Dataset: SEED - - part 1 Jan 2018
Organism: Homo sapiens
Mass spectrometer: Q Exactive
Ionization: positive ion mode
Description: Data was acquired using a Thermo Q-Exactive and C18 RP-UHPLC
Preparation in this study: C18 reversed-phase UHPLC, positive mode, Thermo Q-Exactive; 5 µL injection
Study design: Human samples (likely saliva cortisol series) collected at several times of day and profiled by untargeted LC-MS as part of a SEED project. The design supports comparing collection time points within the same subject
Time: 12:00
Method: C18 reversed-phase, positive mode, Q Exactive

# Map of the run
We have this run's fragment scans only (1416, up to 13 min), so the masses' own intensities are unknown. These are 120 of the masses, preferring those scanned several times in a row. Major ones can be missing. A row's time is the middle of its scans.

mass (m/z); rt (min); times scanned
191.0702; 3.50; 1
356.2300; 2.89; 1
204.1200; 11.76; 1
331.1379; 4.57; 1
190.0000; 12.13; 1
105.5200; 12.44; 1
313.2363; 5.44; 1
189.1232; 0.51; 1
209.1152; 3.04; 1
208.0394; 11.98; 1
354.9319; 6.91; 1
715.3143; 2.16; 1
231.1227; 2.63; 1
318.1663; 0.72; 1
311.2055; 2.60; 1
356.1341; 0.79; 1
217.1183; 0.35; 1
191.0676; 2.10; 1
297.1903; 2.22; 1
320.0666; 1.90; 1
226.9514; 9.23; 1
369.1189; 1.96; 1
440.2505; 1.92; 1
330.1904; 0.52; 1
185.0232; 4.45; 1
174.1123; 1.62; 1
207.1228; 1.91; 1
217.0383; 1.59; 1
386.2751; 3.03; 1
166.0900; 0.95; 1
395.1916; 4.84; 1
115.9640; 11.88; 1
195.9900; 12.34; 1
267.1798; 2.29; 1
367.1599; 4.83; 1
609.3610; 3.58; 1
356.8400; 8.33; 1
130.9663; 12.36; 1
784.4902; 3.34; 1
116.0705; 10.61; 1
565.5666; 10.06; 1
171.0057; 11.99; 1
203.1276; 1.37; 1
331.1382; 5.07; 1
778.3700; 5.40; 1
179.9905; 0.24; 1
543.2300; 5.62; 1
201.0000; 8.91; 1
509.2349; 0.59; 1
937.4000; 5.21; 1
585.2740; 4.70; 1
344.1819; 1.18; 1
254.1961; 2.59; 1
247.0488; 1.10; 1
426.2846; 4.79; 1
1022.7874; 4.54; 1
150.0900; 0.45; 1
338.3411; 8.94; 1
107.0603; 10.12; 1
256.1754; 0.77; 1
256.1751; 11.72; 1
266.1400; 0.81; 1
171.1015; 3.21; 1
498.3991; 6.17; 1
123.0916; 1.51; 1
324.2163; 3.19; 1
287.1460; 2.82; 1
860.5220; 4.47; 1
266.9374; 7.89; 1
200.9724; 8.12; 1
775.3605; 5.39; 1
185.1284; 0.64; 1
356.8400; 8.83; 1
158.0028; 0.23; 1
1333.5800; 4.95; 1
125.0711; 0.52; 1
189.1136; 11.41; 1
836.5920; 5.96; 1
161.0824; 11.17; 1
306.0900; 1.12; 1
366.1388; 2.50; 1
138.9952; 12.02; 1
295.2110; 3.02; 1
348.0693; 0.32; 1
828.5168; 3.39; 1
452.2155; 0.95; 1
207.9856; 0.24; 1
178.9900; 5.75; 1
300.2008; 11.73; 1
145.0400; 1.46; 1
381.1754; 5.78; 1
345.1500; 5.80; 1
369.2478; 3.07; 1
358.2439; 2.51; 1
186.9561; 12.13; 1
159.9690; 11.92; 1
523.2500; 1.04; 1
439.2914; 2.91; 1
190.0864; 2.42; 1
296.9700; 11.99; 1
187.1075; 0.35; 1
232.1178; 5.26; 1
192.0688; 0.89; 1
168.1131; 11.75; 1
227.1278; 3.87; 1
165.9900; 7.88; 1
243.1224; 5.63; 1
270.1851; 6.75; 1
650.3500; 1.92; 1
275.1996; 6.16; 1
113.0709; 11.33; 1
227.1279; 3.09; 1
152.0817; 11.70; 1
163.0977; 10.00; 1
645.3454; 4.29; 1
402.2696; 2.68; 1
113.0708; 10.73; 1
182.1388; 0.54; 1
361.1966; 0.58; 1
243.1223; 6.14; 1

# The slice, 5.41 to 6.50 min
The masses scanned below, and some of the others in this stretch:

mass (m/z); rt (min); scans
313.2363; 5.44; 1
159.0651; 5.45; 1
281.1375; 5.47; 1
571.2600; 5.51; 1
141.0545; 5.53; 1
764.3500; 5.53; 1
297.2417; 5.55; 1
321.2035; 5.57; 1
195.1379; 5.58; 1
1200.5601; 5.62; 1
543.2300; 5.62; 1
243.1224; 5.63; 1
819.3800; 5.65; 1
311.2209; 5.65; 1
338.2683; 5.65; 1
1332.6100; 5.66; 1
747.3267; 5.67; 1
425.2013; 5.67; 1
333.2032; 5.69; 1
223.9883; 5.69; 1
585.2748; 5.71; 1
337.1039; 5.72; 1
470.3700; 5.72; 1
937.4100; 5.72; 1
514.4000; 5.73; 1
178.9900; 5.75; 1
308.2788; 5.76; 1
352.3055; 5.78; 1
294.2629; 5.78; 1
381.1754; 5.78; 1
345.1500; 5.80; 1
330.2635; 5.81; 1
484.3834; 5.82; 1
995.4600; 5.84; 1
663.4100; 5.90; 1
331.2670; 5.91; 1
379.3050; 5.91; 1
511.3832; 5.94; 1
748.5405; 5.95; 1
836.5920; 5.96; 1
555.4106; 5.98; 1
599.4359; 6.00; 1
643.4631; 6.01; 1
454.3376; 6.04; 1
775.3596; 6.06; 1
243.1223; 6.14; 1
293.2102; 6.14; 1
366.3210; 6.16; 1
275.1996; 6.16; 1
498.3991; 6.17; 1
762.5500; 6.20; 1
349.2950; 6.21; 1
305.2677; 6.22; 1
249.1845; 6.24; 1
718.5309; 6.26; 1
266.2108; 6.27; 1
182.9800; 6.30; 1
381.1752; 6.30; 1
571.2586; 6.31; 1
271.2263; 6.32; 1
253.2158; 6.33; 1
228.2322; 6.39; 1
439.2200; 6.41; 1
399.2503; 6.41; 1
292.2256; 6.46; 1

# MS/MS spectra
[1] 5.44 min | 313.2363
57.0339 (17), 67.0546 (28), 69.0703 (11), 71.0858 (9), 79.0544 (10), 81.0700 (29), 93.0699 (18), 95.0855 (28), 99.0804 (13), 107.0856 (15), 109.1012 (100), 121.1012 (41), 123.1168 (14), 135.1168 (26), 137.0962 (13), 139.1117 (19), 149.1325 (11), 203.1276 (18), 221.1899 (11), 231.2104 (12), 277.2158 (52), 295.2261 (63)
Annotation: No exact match. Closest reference: FA 18:2;O3 ([M+H-H2O]+ 311.2217), shifted by +2.0157 (+H2). Ion formula C18H33O4+. The scaffold is a hypothesis.
Assigned peaks: 295.2261 C18H31O3+; 277.2158 C18H29O2+; 231.2104 C17H27+; 149.1325 C11H17+; 139.1117 C9H15O+; 137.0962 C9H13O+; 135.1168 C10H15+; 123.1168 C9H15+; 121.1012 C9H13+; 109.1012 C8H13+; 107.0856 C8H11+; 99.0804 C6H11O+; 95.0855 C7H11+; 93.0699 C7H9+; 81.0700 C6H9+; 79.0544 C6H7+; 71.0858 C5H11+; 69.0703 C5H9+; 67.0546 C5H7+

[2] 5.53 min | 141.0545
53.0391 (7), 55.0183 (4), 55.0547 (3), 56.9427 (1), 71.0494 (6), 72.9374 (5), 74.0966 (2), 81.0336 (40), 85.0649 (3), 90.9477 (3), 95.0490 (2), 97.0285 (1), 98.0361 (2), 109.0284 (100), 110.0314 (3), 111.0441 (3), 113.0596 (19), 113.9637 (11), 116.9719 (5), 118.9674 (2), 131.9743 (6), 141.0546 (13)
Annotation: The ion is C7H9O3+. (p = 1.00).
Assigned peaks: 141.0546 C7H9O3+ precursor; 113.0596 C6H9O2+; 109.0284 C6H5O2+; 81.0336 C5H5O+; 71.0494 C4H7O+; 53.0391 C4H5+

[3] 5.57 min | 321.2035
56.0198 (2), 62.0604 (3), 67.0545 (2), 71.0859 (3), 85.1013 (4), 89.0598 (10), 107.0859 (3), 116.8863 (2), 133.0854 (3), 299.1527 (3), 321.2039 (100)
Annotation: Fragments with one fitting formula: 107.0859 C8H11+, 89.0598 C4H9O2+, 85.1013 C6H13+, 71.0859 C5H11+, 67.0545 C5H7+, 62.0604 C2H8NO+. Often a marker: 89.0598 (polyethylene glycol unit); isomers are possible. No formula scored well. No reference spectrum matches.

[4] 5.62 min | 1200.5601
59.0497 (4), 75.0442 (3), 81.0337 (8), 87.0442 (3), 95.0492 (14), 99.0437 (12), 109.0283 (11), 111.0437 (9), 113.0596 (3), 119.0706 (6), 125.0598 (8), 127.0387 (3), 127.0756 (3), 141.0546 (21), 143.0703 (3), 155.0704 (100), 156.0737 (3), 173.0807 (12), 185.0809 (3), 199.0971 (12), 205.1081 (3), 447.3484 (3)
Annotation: Fragments with one fitting formula: 155.0704 C8H11O3+, 141.0546 C7H9O3+, 125.0598 C7H9O2+, 119.0706 C5H11O3+, 109.0283 C6H5O2+, 95.0492 C6H7O+, 81.0337 C5H5O+. No formula scored well. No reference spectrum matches.

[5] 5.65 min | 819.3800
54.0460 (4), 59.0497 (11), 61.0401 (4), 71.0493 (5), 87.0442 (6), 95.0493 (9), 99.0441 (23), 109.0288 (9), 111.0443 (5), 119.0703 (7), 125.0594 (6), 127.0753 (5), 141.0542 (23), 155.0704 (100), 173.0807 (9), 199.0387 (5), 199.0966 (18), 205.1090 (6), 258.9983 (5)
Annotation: Fragments with one fitting formula: 155.0704 C8H11O3+, 127.0753 C7H11O2+, 119.0703 C5H11O3+, 111.0443 C6H7O2+, 109.0288 C6H5O2+, 99.0441 C5H7O2+, 95.0493 C6H7O+, 87.0442 C4H7O2+, 59.0497 C3H7O+. No formula scored well. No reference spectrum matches.

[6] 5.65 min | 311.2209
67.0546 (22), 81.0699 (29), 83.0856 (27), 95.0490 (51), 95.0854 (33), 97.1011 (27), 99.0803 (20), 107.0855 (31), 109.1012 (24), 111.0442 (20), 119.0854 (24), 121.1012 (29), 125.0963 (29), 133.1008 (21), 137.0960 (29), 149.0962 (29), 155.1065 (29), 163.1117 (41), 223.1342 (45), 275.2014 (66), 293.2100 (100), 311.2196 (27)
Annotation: The ion is C18H31O4+. (p = 1.00).
Assigned peaks: 311.2196 C18H31O4+ precursor; 293.2100 C18H29O3+; 275.2014 C18H27O2+; 163.1117 C11H15O+; 155.1065 C9H15O2+; 149.0962 C10H13O+; 137.0960 C9H13O+; 133.1008 C10H13+; 125.0963 C8H13O+; 121.1012 C9H13+; 119.0854 C9H11+; 111.0442 C6H7O2+; 109.1012 C8H13+; 107.0855 C8H11+; 99.0803 C6H11O+; 97.1011 C7H13+; 95.0854 C7H11+; 95.0490 C6H7O+; 83.0856 C6H11+; 81.0699 C6H9+; 67.0546 C5H7+

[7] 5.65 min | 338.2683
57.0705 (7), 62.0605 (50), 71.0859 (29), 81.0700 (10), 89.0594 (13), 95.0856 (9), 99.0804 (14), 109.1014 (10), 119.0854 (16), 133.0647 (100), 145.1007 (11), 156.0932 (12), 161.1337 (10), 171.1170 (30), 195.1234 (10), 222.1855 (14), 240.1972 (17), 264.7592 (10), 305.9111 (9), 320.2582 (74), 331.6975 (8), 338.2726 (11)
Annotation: Probably NAE 18:3;O, C20H35NO3, as [M+H]+. This scan alone may not settle the call. (p = 0.73).
Assigned peaks: 338.2726 C20H36NO3+ precursor; 320.2582 C20H34NO2+; 222.1855 C14H24NO+; 171.1170 C13H15+; 156.0932 C12H12+•; 145.1007 C11H13+; 133.0647 C9H9O+; 119.0854 C9H11+; 109.1014 C8H13+; 99.0804 C6H11O+; 95.0856 C7H11+; 81.0700 C6H9+; 71.0859 C5H11+; 62.0605 C2H8NO+; 57.0705 C4H9+

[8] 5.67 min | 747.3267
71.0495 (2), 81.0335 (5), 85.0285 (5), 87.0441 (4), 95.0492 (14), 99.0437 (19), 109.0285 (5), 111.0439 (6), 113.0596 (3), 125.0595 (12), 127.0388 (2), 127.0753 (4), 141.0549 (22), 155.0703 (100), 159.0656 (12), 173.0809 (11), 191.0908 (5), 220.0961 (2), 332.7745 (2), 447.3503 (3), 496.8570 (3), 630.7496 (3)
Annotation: Fragments with one fitting formula: 155.0703 C8H11O3+, 141.0549 C7H9O3+, 111.0439 C6H7O2+, 109.0285 C6H5O2+, 95.0492 C6H7O+, 81.0335 C5H5O+. Candidate ion formulas, none certain: C44H47N2O9+ 0.12. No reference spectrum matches.

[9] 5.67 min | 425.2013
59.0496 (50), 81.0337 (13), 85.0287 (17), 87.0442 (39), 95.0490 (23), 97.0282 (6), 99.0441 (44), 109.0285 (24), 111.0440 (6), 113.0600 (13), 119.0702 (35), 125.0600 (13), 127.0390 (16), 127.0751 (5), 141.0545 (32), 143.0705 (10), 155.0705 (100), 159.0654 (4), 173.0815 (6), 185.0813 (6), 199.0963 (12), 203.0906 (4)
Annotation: Best ion formula, uncertain: C18H33O11+. (p = 0.71).
Assigned peaks: 203.0906 C9H15O5+; 199.0963 C10H15O4+; 185.0813 C9H13O4+; 173.0815 C8H13O4+; 159.0654 C7H11O4+; 155.0705 C8H11O3+; 143.0705 C7H11O3+; 141.0545 C7H9O3+; 127.0751 C7H11O2+; 127.0390 C6H7O3+; 125.0600 C7H9O2+; 119.0702 C5H11O3+; 113.0600 C6H9O2+; 111.0440 C6H7O2+; 109.0285 C6H5O2+; 99.0441 C5H7O2+; 97.0282 C5H5O2+; 95.0490 C6H7O+; 87.0442 C4H7O2+; 85.0287 C4H5O2+; 81.0337 C5H5O+; 59.0496 C3H7O+

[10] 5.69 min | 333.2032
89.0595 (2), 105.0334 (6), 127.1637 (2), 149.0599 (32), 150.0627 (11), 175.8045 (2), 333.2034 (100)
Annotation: C18H30NaO4+; most likely C18H30O4 as [M+Na]+. No structure assigned. This ion alone may not settle the call. (p = 0.77).
Assigned peaks: 333.2034 C18H30NaO4+ precursor; 149.0599 C9H9O2+; 105.0334 C7H5O+

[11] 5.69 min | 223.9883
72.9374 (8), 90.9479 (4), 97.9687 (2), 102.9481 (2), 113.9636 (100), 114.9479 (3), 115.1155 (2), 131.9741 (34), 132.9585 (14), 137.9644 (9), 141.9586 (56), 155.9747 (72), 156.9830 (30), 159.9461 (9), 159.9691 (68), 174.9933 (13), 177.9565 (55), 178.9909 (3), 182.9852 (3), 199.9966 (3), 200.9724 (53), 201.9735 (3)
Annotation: Reads as inorganic or metal-containing ion. (p = 0.80)

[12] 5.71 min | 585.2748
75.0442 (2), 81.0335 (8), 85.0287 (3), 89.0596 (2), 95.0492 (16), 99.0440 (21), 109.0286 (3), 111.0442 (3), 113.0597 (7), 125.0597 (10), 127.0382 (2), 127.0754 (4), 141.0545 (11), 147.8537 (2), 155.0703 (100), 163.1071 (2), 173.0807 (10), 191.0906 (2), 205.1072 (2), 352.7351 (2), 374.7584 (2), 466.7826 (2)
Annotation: Best ion formula, uncertain: C25H45O15+. (p = 0.77).
Assigned peaks: 173.0807 C8H13O4+; 155.0703 C8H11O3+; 141.0545 C7H9O3+; 125.0597 C7H9O2+; 113.0597 C6H9O2+; 99.0440 C5H7O2+; 95.0492 C6H7O+; 81.0335 C5H5O+

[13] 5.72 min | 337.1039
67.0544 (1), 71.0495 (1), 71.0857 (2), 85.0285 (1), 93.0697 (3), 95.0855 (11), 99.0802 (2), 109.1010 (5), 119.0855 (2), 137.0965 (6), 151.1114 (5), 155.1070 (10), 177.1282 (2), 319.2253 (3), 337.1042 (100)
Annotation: Best ion formula, uncertain: C18H18NaO5+. This ion alone may not settle the call. (p = 0.66).
Assigned peaks: 337.1042 C18H18NaO5+ precursor; 151.1114 C10H15O+; 137.0965 C9H13O+; 119.0855 C9H11+; 109.1010 C8H13+; 99.0802 C6H11O+; 95.0855 C7H11+; 93.0697 C7H9+; 85.0285 C4H5O2+; 71.0857 C5H11+; 71.0495 C4H7O+; 67.0544 C5H7+

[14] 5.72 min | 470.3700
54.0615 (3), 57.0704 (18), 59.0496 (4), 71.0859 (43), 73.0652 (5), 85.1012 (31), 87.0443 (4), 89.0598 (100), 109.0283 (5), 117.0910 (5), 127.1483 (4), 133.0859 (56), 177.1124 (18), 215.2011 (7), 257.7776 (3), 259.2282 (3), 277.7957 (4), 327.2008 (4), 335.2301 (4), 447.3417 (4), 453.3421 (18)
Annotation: [M+NH4]+ of C23H48O8; a weak lead is CCCCCCCCCOCCOCCOCCOCCOCCOCCOCCO or something close to it. (p = 0.52). Class: Organooxygen compounds.
Possible structures for C23H48O8 [M+NH4]+ (probability): CCCCCCCCCOCCOCCOCCOCCOCCOCCOCCO (0.41); CCC(C)CCCCCOCCOCCOCCOCCOCCOCCOCCO (in silico) (0.03); CC(C)CCCCCCOCCOCCOCCOCCOCCOCCOCCO (in silico) (0.03); something else (0.53)
Assigned peaks: 453.3421 C23H49O8+; 215.2011 C13H27O2+; 177.1124 C8H17O4+; 133.0859 C6H13O3+; 127.1483 C9H19+; 117.0910 C6H13O2+; 109.0283 C6H5O2+; 89.0598 C4H9O2+; 87.0443 C4H7O2+; 85.1012 C6H13+; 73.0652 C4H9O+; 71.0859 C5H11+; 59.0496 C3H7O+; 57.0704 C4H9+

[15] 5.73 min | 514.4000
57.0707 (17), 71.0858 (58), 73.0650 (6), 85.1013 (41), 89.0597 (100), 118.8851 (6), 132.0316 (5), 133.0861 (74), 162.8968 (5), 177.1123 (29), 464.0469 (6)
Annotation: Fragments with one fitting formula: 133.0861 C6H13O3+, 89.0597 C4H9O2+, 85.1013 C6H13+, 73.0650 C4H9O+, 71.0858 C5H11+. Often a marker: 133.0861 (polyethylene glycol unit), 89.0597 (polyethylene glycol unit); isomers are possible. No formula scored well. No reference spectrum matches.

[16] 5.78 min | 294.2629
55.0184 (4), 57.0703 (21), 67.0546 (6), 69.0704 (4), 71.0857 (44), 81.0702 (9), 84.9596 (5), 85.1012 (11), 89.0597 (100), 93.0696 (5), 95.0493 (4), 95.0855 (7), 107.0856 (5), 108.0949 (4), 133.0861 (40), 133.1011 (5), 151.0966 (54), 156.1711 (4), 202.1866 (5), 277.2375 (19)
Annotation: C15H36NO4+; most likely C15H32O4 as [M+NH4]+. No structure assigned. (p = 0.95). Class: Organooxygen compounds.
Possible structures for C15H32O4 [M+NH4]+ (probability): 2-[2-(2-nonoxyethoxy)ethoxy]ethanol, CCCCCCCCCOCCOCCOCCO (0.49); 2-[2-[2-(7-methyloctoxy)ethoxy]ethoxy]ethanol, CC(C)CCCCCCOCCOCCOCCO (0.04); 2-[2-[2-(6-methyloctoxy)ethoxy]ethoxy]ethanol, CCC(C)CCCCCOCCOCCOCCO (0.04); something else (0.43)
Assigned peaks: 277.2375 C15H33O4+; 151.0966 C6H15O4+; 133.1011 C10H13+; 107.0856 C8H11+; 95.0855 C7H11+; 95.0493 C6H7O+; 93.0696 C7H9+; 85.1012 C6H13+; 81.0702 C6H9+; 71.0857 C5H11+; 69.0704 C5H9+; 67.0546 C5H7+; 57.0703 C4H9+

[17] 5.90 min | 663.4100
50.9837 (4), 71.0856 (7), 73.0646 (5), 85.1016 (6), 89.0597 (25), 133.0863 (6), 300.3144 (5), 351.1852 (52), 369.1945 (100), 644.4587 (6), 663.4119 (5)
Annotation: Fragments with one fitting formula: 133.0863 C6H13O3+, 89.0597 C4H9O2+, 85.1016 C6H13+, 71.0856 C5H11+. Often a marker: 89.0597 (polyethylene glycol unit); isomers are possible. No formula scored well. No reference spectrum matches.

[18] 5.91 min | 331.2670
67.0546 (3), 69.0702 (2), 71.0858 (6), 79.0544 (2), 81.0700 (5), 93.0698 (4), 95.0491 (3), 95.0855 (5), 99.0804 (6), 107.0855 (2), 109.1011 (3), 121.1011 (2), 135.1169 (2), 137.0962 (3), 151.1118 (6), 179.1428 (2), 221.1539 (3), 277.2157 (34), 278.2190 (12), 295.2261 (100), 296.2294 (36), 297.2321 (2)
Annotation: Fragments with one fitting formula: 99.0804 C6H11O+, 71.0858 C5H11+. No formula scored well. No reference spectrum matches.

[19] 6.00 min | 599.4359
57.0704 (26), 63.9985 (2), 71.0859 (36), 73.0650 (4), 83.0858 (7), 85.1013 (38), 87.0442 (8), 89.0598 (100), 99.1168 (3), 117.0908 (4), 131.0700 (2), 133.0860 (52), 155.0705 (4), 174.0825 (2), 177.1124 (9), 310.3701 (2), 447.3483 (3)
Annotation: [M+H]+ of C30H62O11; a weak lead is CCCCCCCCCCOCCOCCOCCOCCOCCOCCOCCOCCOCCOCCO or something close to it. (p = 0.61). Class: Organooxygen compounds.
Assigned peaks: 177.1124 C8H17O4+; 133.0860 C6H13O3+; 117.0908 C6H13O2+; 89.0598 C4H9O2+; 87.0442 C4H7O2+; 85.1013 C6H13+; 83.0858 C6H11+; 73.0650 C4H9O+; 71.0859 C5H11+; 57.0704 C4H9+

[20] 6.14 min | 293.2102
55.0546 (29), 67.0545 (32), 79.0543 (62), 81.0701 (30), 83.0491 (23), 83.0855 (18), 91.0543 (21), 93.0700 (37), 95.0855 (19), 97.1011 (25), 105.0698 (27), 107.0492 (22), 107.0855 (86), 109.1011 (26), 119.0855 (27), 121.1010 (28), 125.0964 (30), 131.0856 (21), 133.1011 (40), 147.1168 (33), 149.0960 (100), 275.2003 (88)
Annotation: C18H29O3+; most likely C18H28O3 as [M+H]+. No structure assigned. (p = 0.76).
Assigned peaks: 275.2003 C18H27O2+; 149.0960 C10H13O+; 147.1168 C11H15+; 133.1011 C10H13+; 131.0856 C10H11+; 125.0964 C8H13O+; 121.1010 C9H13+; 119.0855 C9H11+; 109.1011 C8H13+; 107.0855 C8H11+; 107.0492 C7H7O+; 105.0698 C8H9+; 97.1011 C7H13+; 95.0855 C7H11+; 93.0700 C7H9+; 91.0543 C7H7+; 83.0855 C6H11+; 83.0491 C5H7O+; 81.0701 C6H9+; 79.0543 C6H7+; 67.0545 C5H7+; 55.0546 C4H7+

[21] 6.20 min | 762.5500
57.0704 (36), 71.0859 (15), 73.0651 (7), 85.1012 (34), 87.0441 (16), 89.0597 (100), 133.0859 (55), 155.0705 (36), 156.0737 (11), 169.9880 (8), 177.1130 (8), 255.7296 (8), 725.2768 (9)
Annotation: Fragments with one fitting formula: 155.0705 C8H11O3+, 133.0859 C6H13O3+, 89.0597 C4H9O2+, 87.0441 C4H7O2+, 85.1012 C6H13+, 73.0651 C4H9O+, 71.0859 C5H11+, 57.0704 C4H9+. Often a marker: 133.0859 (polyethylene glycol unit), 89.0597 (polyethylene glycol unit); isomers are possible. No formula scored well. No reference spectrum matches.

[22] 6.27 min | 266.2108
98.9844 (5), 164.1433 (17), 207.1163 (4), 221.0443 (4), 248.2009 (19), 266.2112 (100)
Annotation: The ion is C16H28NO2+. (p = 0.95).
Possible structures for C16H27NO2 [M+H]+ (probability): CC1CC2C(O)C(O)C3CCCN4CCCC2C34C1 (0.14); CC1CC23C4CCCN2CCCC3C(CC4O)C1O (0.09); CC1CC2CC(O)C3CCCN4CC(O)CC2C34C1 (0.03); something else (0.74)
Assigned peaks: 266.2112 C16H28NO2+ precursor; 248.2009 C16H26NO+; 164.1433 C11H18N+

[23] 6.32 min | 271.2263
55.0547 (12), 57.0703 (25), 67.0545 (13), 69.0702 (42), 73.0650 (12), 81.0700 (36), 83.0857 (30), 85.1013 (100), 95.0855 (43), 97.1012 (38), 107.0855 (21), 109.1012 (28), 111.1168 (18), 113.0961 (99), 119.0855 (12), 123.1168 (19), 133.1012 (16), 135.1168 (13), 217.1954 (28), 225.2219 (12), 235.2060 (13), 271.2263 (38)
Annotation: C16H31O3+; most likely C16H30O3 as [M+H]+. No structure assigned. (p = 0.92).
Assigned peaks: 271.2263 C16H31O3+ precursor; 235.2060 C16H27O+; 225.2219 C15H29O+; 217.1954 C16H25+; 135.1168 C10H15+; 133.1012 C10H13+; 123.1168 C9H15+; 119.0855 C9H11+; 113.0961 C7H13O+; 111.1168 C8H15+; 109.1012 C8H13+; 107.0855 C8H11+; 97.1012 C7H13+; 95.0855 C7H11+; 85.1013 C6H13+; 83.0857 C6H11+; 81.0700 C6H9+; 73.0650 C4H9O+; 69.0702 C5H9+; 67.0545 C5H7+; 57.0703 C4H9+; 55.0547 C4H7+

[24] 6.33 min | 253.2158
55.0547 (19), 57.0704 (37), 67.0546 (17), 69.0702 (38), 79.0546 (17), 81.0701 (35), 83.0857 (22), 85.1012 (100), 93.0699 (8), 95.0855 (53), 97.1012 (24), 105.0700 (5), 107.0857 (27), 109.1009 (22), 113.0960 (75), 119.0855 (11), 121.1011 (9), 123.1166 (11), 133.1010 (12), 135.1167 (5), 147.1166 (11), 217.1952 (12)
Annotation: Comes out with scan 23, and the two masses fit one molecule, C16H30O3, as [M+H]+ there and [M+H-H2O]+ here. [M+H-H2O]+ of C16H30O3; best candidate, uncertain: 10-keto palmitic acid, CCCCCCC(=O)CCCCCCCCC(=O)O. (p = 0.58). Class: Fatty Acyls.
Possible structures for C16H30O3 [M+H-H2O]+ (probability): 10-keto palmitic acid, CCCCCCC(=O)CCCCCCCCC(=O)O (0.58); something else (0.42)
Assigned peaks: 217.1952 C16H25+; 135.1167 C10H15+; 133.1010 C10H13+; 123.1166 C9H15+; 121.1011 C9H13+; 119.0855 C9H11+; 113.0960 C7H13O+; 109.1009 C8H13+; 107.0857 C8H11+; 105.0700 C8H9+; 97.1012 C7H13+; 95.0855 C7H11+; 93.0699 C7H9+; 85.1012 C6H13+; 83.0857 C6H11+; 81.0701 C6H9+; 79.0546 C6H7+; 69.0702 C5H9+; 67.0546 C5H7+; 57.0704 C4H9+; 55.0547 C4H7+

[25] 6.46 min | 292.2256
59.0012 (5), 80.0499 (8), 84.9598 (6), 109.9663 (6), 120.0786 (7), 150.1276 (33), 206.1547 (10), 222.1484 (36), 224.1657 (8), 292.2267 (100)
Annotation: Fragments with one fitting formula: 150.1276 C10H16N+, 80.0499 C5H6N+. No formula scored well. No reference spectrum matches.

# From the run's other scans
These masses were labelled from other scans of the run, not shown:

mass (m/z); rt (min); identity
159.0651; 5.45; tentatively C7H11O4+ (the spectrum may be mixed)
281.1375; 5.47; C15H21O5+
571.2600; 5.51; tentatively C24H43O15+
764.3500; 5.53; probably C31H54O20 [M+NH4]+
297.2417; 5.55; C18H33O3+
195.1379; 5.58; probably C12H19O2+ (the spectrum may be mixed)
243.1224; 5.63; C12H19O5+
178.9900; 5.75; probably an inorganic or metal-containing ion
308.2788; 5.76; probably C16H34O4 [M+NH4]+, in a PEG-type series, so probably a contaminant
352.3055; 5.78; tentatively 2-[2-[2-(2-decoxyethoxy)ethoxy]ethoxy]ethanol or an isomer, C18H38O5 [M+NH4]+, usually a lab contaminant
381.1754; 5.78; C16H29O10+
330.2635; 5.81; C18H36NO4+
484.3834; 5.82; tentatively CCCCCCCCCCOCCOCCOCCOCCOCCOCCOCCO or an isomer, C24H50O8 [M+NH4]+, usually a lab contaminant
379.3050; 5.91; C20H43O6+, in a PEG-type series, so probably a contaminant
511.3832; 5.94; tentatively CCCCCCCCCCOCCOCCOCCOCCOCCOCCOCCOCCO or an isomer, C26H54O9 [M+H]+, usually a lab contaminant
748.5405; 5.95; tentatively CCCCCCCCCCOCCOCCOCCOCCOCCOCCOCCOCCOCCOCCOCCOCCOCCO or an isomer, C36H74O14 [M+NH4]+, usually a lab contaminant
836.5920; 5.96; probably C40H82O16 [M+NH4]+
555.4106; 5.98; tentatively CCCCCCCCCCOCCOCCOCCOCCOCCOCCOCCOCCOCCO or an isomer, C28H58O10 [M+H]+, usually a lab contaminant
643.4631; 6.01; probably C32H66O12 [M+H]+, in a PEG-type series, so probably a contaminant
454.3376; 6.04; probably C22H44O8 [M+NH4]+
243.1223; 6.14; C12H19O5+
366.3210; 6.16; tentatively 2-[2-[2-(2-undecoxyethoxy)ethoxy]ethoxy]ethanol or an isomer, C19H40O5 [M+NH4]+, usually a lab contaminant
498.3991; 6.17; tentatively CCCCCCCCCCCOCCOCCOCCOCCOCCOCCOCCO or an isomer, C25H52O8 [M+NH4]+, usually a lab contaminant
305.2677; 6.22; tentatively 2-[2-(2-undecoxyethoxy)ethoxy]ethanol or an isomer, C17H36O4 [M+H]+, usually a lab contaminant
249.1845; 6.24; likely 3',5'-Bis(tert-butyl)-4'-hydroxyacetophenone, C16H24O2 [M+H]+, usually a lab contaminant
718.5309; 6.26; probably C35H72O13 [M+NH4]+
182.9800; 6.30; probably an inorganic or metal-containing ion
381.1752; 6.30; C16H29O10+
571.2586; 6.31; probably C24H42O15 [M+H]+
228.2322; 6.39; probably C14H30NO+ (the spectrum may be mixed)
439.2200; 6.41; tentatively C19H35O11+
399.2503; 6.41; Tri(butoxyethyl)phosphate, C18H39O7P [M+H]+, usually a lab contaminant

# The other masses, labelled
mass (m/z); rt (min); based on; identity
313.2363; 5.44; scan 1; C18H33O4+
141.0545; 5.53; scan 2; C7H9O3+
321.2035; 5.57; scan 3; unlabelled
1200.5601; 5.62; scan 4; unlabelled
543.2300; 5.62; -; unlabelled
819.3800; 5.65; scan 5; unlabelled
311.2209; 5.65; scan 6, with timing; probably [M+H]+ of the molecule that gives 333.2032 (C18H30O4)
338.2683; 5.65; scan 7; likely NAE 18:3;O, C20H35NO3 [M+H]+
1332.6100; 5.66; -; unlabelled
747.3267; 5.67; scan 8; unlabelled
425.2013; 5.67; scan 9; tentatively C18H33O11+
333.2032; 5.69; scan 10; probably C18H30O4 [M+Na]+
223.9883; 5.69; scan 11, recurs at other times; probably an inorganic or metal-containing ion (perhaps background, or a peak's tail)
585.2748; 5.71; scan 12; tentatively C25H45O15+
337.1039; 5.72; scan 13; tentatively C18H18NaO5+
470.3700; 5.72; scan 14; tentatively CCCCCCCCCOCCOCCOCCOCCOCCOCCOCCO or an isomer, C23H48O8 [M+NH4]+, usually a lab contaminant
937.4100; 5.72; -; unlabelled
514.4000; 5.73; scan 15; unlabelled
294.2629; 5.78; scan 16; probably C15H32O4 [M+NH4]+
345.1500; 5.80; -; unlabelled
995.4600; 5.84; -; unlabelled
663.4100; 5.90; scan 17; unlabelled
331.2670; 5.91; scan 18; unlabelled
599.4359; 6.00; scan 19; tentatively CCCCCCCCCCOCCOCCOCCOCCOCCOCCOCCOCCOCCOCCO or an isomer, C30H62O11 [M+H]+, usually a lab contaminant
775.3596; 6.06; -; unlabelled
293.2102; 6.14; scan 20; probably C18H28O3 [M+H]+
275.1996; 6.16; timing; probably [M+H-H2O]+ of the molecule that gives 293.2102 (C18H28O3)
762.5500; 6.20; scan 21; unlabelled
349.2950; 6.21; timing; probably [M+H]+ of the molecule that gives 366.3210 (C19H40O5), usually a lab contaminant
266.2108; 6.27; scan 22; C16H28NO2+
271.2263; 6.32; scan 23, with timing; probably [M+H]+ of the molecule that gives 253.2158 (tentatively 10-keto palmitic acid)
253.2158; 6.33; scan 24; tentatively 10-keto palmitic acid, C16H30O3 [M+H-H2O]+
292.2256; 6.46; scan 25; unlabelled

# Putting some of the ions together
- At 5.69 min, 2 masses probably come from one molecule, C18H30O4: 333.2032 [M+Na]+ and 311.2209 [M+H]+.
- At 6.14 min, 2 masses probably come from one molecule, C18H28O3: 293.2102 [M+H]+ and 275.1996 [M+H-H2O]+.
- At 6.16 min, 2 masses probably come from one molecule, tentatively 2-[2-[2-(2-undecoxyethoxy)ethoxy]ethoxy]ethanol or an isomer (C19H40O5), usually a lab contaminant: 366.3210 [M+NH4]+ and 349.2950 [M+H]+.
- At 6.33 min, 2 masses probably come from one molecule, tentatively 10-keto palmitic acid (C16H30O3): 253.2158 [M+H-H2O]+ and 271.2263 [M+H]+.